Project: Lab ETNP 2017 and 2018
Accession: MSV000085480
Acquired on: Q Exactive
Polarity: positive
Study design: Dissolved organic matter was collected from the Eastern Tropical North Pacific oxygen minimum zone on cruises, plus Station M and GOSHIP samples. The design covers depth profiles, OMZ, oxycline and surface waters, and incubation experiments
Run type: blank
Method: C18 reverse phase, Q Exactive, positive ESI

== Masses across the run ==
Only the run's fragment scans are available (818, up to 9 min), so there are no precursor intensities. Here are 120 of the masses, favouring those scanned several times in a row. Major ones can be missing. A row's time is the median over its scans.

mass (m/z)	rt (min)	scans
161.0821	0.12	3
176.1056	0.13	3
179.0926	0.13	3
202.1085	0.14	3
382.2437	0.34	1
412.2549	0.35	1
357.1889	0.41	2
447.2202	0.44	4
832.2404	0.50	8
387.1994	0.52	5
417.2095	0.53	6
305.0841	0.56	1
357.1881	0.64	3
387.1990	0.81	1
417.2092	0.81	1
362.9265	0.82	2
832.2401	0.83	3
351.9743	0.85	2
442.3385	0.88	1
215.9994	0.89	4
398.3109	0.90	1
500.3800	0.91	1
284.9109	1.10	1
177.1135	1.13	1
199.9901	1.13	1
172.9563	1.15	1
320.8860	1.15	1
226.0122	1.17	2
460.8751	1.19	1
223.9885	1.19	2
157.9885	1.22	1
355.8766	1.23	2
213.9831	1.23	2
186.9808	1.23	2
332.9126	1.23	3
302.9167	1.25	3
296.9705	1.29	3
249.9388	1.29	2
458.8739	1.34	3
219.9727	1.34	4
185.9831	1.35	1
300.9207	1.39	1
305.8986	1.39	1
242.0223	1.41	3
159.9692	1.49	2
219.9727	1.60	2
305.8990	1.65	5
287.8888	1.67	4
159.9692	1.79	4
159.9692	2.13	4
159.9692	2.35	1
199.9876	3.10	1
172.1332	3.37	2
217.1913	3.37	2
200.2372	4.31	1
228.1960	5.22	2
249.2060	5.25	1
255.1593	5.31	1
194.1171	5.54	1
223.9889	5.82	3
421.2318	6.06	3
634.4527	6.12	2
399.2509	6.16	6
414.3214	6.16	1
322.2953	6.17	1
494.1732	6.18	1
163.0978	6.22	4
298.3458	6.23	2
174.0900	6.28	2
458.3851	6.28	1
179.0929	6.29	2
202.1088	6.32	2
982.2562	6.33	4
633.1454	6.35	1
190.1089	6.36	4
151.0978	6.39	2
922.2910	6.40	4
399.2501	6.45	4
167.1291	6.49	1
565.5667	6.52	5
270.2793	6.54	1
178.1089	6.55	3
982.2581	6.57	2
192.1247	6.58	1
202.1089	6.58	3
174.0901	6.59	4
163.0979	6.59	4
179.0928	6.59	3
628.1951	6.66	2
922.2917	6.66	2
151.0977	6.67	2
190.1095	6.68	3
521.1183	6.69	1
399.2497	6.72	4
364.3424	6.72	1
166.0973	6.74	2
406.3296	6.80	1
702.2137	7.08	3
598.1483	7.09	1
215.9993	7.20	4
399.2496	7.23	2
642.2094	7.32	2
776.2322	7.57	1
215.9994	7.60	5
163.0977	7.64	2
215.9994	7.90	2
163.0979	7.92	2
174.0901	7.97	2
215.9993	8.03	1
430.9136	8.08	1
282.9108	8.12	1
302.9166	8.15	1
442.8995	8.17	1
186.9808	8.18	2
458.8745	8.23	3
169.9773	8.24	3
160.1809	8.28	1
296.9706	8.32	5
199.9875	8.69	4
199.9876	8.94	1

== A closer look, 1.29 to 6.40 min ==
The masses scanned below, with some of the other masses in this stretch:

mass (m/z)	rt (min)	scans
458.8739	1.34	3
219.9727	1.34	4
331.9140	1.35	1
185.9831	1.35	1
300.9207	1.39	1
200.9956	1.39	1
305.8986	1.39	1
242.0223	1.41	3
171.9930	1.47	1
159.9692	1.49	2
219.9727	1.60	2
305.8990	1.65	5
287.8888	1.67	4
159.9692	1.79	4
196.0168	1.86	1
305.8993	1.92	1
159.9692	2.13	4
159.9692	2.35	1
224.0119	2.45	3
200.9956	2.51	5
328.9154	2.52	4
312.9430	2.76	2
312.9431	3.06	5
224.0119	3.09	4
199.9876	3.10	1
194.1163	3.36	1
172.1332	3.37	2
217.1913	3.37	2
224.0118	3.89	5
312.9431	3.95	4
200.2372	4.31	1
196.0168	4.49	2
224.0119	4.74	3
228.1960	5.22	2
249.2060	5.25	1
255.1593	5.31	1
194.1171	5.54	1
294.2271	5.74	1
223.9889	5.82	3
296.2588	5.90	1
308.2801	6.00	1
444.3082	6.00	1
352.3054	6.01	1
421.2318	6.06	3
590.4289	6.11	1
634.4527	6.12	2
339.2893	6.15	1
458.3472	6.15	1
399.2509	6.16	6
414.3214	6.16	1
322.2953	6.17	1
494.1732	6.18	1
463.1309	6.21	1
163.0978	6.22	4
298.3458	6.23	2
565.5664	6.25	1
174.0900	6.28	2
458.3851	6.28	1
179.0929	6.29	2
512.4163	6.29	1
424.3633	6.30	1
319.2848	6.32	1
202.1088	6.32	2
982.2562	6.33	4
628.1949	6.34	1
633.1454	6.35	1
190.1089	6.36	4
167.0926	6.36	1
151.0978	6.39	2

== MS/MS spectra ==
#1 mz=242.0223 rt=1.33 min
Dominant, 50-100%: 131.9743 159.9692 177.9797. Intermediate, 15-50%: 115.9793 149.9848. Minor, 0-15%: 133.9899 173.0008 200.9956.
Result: Reads as inorganic or metal-containing ion. Confidence 0.80.

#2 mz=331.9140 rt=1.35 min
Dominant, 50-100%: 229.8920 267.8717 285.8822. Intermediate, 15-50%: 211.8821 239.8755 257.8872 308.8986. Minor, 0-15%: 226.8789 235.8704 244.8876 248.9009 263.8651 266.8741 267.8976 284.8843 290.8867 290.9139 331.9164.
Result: Reads as inorganic or metal-containing ion. Confidence 0.80.

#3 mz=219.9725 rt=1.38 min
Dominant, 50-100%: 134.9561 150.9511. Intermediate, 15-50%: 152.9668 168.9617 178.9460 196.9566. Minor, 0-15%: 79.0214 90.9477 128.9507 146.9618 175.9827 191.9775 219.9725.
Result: Reads as inorganic or metal-containing ion. Confidence 0.80.

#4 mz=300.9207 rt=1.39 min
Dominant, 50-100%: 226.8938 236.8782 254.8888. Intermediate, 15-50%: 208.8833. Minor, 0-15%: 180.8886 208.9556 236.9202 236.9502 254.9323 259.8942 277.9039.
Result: Reads as inorganic or metal-containing ion. Confidence 0.80.

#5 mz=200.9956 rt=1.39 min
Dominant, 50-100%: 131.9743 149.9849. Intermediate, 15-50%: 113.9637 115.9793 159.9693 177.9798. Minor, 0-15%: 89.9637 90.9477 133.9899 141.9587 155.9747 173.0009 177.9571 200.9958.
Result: Reads as inorganic or metal-containing ion. Confidence 0.80.

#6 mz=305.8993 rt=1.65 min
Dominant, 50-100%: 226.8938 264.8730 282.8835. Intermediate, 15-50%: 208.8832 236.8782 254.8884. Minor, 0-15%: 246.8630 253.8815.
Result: Reads as inorganic or metal-containing ion. Confidence 0.80.

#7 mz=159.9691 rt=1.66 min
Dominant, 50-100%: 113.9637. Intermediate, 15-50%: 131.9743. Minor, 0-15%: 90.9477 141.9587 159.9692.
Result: Reads as inorganic or metal-containing ion. Confidence 0.80.

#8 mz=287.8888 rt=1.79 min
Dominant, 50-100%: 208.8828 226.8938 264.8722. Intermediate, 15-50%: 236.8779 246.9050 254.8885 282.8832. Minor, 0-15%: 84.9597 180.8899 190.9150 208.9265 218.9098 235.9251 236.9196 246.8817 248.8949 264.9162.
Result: Reads as inorganic or metal-containing ion. Confidence 0.80.

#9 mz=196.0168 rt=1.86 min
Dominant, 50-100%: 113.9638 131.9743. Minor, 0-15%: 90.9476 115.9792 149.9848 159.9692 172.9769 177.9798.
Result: Reads as inorganic or metal-containing ion. Confidence 0.80.

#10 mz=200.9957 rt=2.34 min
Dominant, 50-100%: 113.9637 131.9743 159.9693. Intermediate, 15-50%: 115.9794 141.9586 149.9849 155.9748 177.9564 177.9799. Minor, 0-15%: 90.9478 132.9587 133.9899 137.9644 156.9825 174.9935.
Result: Reads as inorganic or metal-containing ion. Confidence 0.80.

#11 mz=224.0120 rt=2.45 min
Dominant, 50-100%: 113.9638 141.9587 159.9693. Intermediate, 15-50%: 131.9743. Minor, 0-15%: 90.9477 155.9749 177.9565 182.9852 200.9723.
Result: Reads as inorganic or metal-containing ion. Confidence 0.80.

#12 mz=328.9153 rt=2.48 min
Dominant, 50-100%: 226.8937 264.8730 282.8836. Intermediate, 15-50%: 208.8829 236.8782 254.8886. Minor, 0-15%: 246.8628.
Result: Reads as inorganic or metal-containing ion. Confidence 0.80.

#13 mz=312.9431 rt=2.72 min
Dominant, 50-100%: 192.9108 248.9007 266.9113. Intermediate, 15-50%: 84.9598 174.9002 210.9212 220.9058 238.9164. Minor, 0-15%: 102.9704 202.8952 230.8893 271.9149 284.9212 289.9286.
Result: Reads as inorganic or metal-containing ion. Confidence 0.80.

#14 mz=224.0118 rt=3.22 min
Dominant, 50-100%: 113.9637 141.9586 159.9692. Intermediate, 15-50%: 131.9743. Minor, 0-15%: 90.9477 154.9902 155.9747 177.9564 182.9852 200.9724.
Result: Reads as inorganic or metal-containing ion. Confidence 0.80.

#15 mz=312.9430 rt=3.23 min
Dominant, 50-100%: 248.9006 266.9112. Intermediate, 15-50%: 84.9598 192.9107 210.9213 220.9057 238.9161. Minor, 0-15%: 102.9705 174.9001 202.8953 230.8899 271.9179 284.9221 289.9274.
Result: Reads as inorganic or metal-containing ion. Confidence 0.80.

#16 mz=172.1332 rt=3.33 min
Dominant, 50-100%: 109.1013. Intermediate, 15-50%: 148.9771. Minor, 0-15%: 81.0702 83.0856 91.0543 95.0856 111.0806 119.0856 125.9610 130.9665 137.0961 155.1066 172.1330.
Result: Likely formula C9H14O2 ([M+NH4]+, ion C9H18NO2+). Confidence 0.82.
Assigned peaks: 81.0702: C6H9+ loss of C3H9NO2; 83.0856: C6H11+ loss of C3H7NO2; 95.0856: C7H11+ loss of C2H7NO2; 109.1013: C8H13+ loss of CH5NO2; 119.0856: C9H11+ loss of 2 H2O + NH3; 137.0961: C9H13O+ loss of H2O + NH3; 155.1066: C9H15O2+ loss of NH3; 172.1330: C9H18NO2+ (precursor)

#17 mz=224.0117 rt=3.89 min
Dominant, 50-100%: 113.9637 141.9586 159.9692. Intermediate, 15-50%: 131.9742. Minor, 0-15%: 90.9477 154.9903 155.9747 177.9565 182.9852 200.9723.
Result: Reads as inorganic or metal-containing ion. Confidence 0.80.

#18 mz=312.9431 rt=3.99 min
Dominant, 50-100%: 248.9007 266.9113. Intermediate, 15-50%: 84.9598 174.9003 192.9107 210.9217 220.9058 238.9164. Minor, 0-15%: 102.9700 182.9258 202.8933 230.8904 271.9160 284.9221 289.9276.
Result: Reads as inorganic or metal-containing ion. Confidence 0.80.

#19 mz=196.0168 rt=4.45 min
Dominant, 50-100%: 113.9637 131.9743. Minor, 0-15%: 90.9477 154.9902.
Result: Reads as inorganic or metal-containing ion. Confidence 0.80.

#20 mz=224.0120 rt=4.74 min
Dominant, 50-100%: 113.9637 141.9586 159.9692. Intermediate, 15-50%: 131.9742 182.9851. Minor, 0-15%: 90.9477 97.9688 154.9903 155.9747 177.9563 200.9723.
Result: Reads as inorganic or metal-containing ion. Confidence 0.80.

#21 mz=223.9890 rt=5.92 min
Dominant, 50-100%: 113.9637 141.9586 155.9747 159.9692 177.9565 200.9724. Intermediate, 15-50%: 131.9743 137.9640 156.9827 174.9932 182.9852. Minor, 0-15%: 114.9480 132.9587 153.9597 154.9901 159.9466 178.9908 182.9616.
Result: Reads as inorganic or metal-containing ion. Confidence 0.80.

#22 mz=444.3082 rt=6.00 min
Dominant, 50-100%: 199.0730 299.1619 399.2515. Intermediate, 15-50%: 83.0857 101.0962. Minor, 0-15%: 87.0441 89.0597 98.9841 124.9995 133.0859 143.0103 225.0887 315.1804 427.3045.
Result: Likely formula C20H43O7P ([M+NH4]+, ion C20H47NO7P+). Confidence 0.83.
Assigned peaks: 83.0857: C6H11+; 89.0597: C4H9O2+; 98.9841: H4O4P+; 101.0962: C6H13O+; 133.0859: C6H13O3+; 143.0103: C2H8O5P+; 199.0730: C6H16O5P+; 299.1619: C12H28O6P+ loss of C8H19NO; 399.2515: C18H40O7P+ loss of C2H7N
Candidates for C20H43O7P [M+NH4]+, with the chance of each: CCCCCCOCCOP(=O)(OCCOCCCC)OCCOCCCC (in silico) 0.10; something else 0.90

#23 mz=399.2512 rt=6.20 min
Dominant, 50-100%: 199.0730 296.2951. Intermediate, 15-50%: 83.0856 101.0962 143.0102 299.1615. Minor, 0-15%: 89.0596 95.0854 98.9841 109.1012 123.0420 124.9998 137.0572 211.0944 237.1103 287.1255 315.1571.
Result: Tri(butoxyethyl)phosphate, CCCCOCCOP(=O)(OCCOCCCC)OCCOCCCC; C18H39O7P, [M+H]+. No standard was run. Confidence 0.90. Likely class: Organic phosphoric acids and derivatives.
Assigned peaks: 83.0856: C6H11+; 98.9841: H4O4P+; 101.0962: C6H13O+ (*CCOCCCC); 109.1012: C8H13+; 124.9998: C2H6O4P+; 143.0102: C2H8O5P+; 199.0730: C6H16O5P+; 287.1255: C10H24O7P+ loss of C8H16; 299.1615: C12H28O6P+ (*OP(=O)(OCCOCCCC)OCCOCCCC); 315.1571: C12H28O7P+ loss of C6H12
Candidates for C18H39O7P [M+H]+, with the chance of each: Tri(butoxyethyl)phosphate, CCCCOCCOP(=O)(OCCOCCCC)OCCOCCCC 0.90; something else 0.10

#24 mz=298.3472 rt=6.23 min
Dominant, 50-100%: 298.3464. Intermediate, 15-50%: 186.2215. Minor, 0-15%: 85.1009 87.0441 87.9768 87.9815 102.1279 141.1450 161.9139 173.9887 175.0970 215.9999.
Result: Composition C20H44N+; not identified further. Confidence 0.95. Likely class: Organonitrogen compounds.
Assigned peaks: 85.1009: C6H13+; 102.1279: C6H16N+ loss of C14H28; 186.2215: C12H28N+ loss of C8H16; 298.3464: C20H44N+ (precursor)

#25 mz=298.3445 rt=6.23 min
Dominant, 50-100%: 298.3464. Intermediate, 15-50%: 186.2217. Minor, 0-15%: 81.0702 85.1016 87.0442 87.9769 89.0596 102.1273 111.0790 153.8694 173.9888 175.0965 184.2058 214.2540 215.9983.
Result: No annotation.

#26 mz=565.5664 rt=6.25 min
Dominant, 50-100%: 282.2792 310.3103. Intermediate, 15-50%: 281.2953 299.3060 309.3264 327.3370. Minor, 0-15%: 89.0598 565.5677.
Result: [M+H]+ of C36H72N2O2; probably N-[2-(hexadecanoylamino)ethyl]octadecanamide, CCCCCCCCCCCCCCCCCC(=O)NCCNC(=O)CCCCCCCCCCCCCCC or a near isomer. Confidence 0.73. Likely class: Fatty Acyls.
Assigned peaks: 281.2953: C18H37N2+; 282.2792: C18H36NO+; 299.3060: C18H39N2O+; 309.3264: C20H41N2+; 310.3103: C20H40NO+; 327.3370: C20H43N2O+; 565.5677: C36H73N2O2+ (precursor)

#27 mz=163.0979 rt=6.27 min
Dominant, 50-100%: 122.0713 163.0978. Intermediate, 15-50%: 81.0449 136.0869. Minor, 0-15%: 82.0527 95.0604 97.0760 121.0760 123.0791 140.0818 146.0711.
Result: Composition C8H11N4+; not identified further. Confidence 1.00.
Assigned peaks: 81.0449: C4H5N2+ loss of C4H6N2; 95.0604: C5H7N2+ loss of C3H4N2; 97.0760: C5H9N2+ loss of C3H2N2; 121.0760: C7H9N2+ loss of CH2N2; 122.0713: C6H8N3+ loss of C2H3N; 123.0791: C6H9N3+•; 136.0869: C7H10N3+ loss of HCN; 146.0711: C8H8N3+ loss of NH3; 163.0978: C8H11N4+ (precursor)

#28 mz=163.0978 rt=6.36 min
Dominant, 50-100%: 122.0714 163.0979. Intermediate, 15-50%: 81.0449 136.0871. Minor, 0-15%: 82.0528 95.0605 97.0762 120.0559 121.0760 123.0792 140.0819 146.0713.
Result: Composition C8H11N4+; not identified further. Confidence 1.00.
Assigned peaks: 81.0449: C4H5N2+ loss of C4H6N2; 95.0605: C5H7N2+ loss of C3H4N2; 97.0762: C5H9N2+ loss of C3H2N2; 121.0760: C7H9N2+ loss of CH2N2; 122.0714: C6H8N3+ loss of C2H3N; 123.0792: C6H9N3+•; 136.0871: C7H10N3+ loss of HCN; 146.0713: C8H8N3+ loss of NH3; 163.0979: C8H11N4+ (precursor)

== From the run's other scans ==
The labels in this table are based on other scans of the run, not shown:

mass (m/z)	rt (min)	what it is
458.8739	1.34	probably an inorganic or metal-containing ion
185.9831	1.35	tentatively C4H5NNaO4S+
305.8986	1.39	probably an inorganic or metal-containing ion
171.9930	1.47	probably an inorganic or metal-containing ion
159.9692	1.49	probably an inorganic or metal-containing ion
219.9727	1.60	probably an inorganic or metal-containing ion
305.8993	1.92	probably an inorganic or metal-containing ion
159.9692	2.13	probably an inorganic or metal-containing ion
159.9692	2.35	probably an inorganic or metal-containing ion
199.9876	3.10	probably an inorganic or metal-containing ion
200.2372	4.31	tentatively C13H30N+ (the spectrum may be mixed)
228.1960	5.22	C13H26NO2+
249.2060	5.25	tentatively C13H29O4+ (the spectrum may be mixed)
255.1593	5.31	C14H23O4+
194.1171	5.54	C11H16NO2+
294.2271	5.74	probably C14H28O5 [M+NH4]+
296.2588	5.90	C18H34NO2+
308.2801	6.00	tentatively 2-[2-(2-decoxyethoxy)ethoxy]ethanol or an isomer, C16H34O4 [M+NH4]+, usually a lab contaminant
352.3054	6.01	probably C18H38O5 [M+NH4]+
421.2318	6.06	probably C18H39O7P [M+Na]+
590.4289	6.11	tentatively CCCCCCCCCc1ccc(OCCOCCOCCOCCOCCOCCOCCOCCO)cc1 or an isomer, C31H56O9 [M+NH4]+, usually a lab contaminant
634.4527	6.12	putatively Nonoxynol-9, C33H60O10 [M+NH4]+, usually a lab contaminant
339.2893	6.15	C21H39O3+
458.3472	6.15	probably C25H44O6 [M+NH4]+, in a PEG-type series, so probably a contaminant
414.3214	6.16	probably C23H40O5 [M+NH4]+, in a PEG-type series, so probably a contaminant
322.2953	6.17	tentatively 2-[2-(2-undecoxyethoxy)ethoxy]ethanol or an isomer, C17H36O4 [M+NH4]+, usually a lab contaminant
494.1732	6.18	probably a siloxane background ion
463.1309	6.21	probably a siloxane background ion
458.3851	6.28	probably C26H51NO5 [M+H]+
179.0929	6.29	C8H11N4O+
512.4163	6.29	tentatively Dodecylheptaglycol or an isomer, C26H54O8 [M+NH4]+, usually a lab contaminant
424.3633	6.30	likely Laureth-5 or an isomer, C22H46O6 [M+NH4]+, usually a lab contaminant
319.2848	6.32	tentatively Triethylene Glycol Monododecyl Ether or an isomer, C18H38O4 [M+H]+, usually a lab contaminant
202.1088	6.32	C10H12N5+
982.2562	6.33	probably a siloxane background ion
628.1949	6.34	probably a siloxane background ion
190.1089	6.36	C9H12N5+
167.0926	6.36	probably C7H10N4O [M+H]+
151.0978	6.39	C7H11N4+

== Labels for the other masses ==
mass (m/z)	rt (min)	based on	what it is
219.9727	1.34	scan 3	probably an inorganic or metal-containing ion
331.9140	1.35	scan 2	probably an inorganic or metal-containing ion
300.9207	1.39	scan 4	probably an inorganic or metal-containing ion
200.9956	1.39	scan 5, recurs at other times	probably an inorganic or metal-containing ion (perhaps background, or a peak's tail)
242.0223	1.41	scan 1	probably an inorganic or metal-containing ion
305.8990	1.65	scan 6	probably an inorganic or metal-containing ion
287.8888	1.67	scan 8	probably an inorganic or metal-containing ion
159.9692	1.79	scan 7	probably an inorganic or metal-containing ion
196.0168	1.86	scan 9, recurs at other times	probably an inorganic or metal-containing ion (perhaps background, or a peak's tail)
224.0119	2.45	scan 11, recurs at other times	probably an inorganic or metal-containing ion (perhaps background, or a peak's tail)
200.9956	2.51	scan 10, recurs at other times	probably an inorganic or metal-containing ion (perhaps background, or a peak's tail)
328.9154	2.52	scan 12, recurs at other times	probably an inorganic or metal-containing ion (perhaps background, or a peak's tail)
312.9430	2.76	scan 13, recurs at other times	probably an inorganic or metal-containing ion (perhaps background, or a peak's tail)
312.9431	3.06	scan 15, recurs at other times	probably an inorganic or metal-containing ion (perhaps background, or a peak's tail)
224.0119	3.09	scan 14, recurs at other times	probably an inorganic or metal-containing ion (perhaps background, or a peak's tail)
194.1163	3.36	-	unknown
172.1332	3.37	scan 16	probably C9H14O2 [M+NH4]+
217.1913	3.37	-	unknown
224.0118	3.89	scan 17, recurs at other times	probably an inorganic or metal-containing ion (perhaps background, or a peak's tail)
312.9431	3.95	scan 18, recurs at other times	probably an inorganic or metal-containing ion (perhaps background, or a peak's tail)
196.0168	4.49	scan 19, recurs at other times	probably an inorganic or metal-containing ion (perhaps background, or a peak's tail)
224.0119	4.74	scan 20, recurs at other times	probably an inorganic or metal-containing ion (perhaps background, or a peak's tail)
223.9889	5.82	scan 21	probably an inorganic or metal-containing ion
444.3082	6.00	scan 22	probably C20H43O7P [M+NH4]+
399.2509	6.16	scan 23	Tri(butoxyethyl)phosphate, C18H39O7P [M+H]+, usually a lab contaminant
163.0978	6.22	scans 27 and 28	C8H11N4+
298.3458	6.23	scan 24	C20H44N+
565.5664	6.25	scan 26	likely N-[2-(hexadecanoylamino)ethyl]octadecanamide or an isomer, C36H72N2O2 [M+H]+, usually a lab contaminant
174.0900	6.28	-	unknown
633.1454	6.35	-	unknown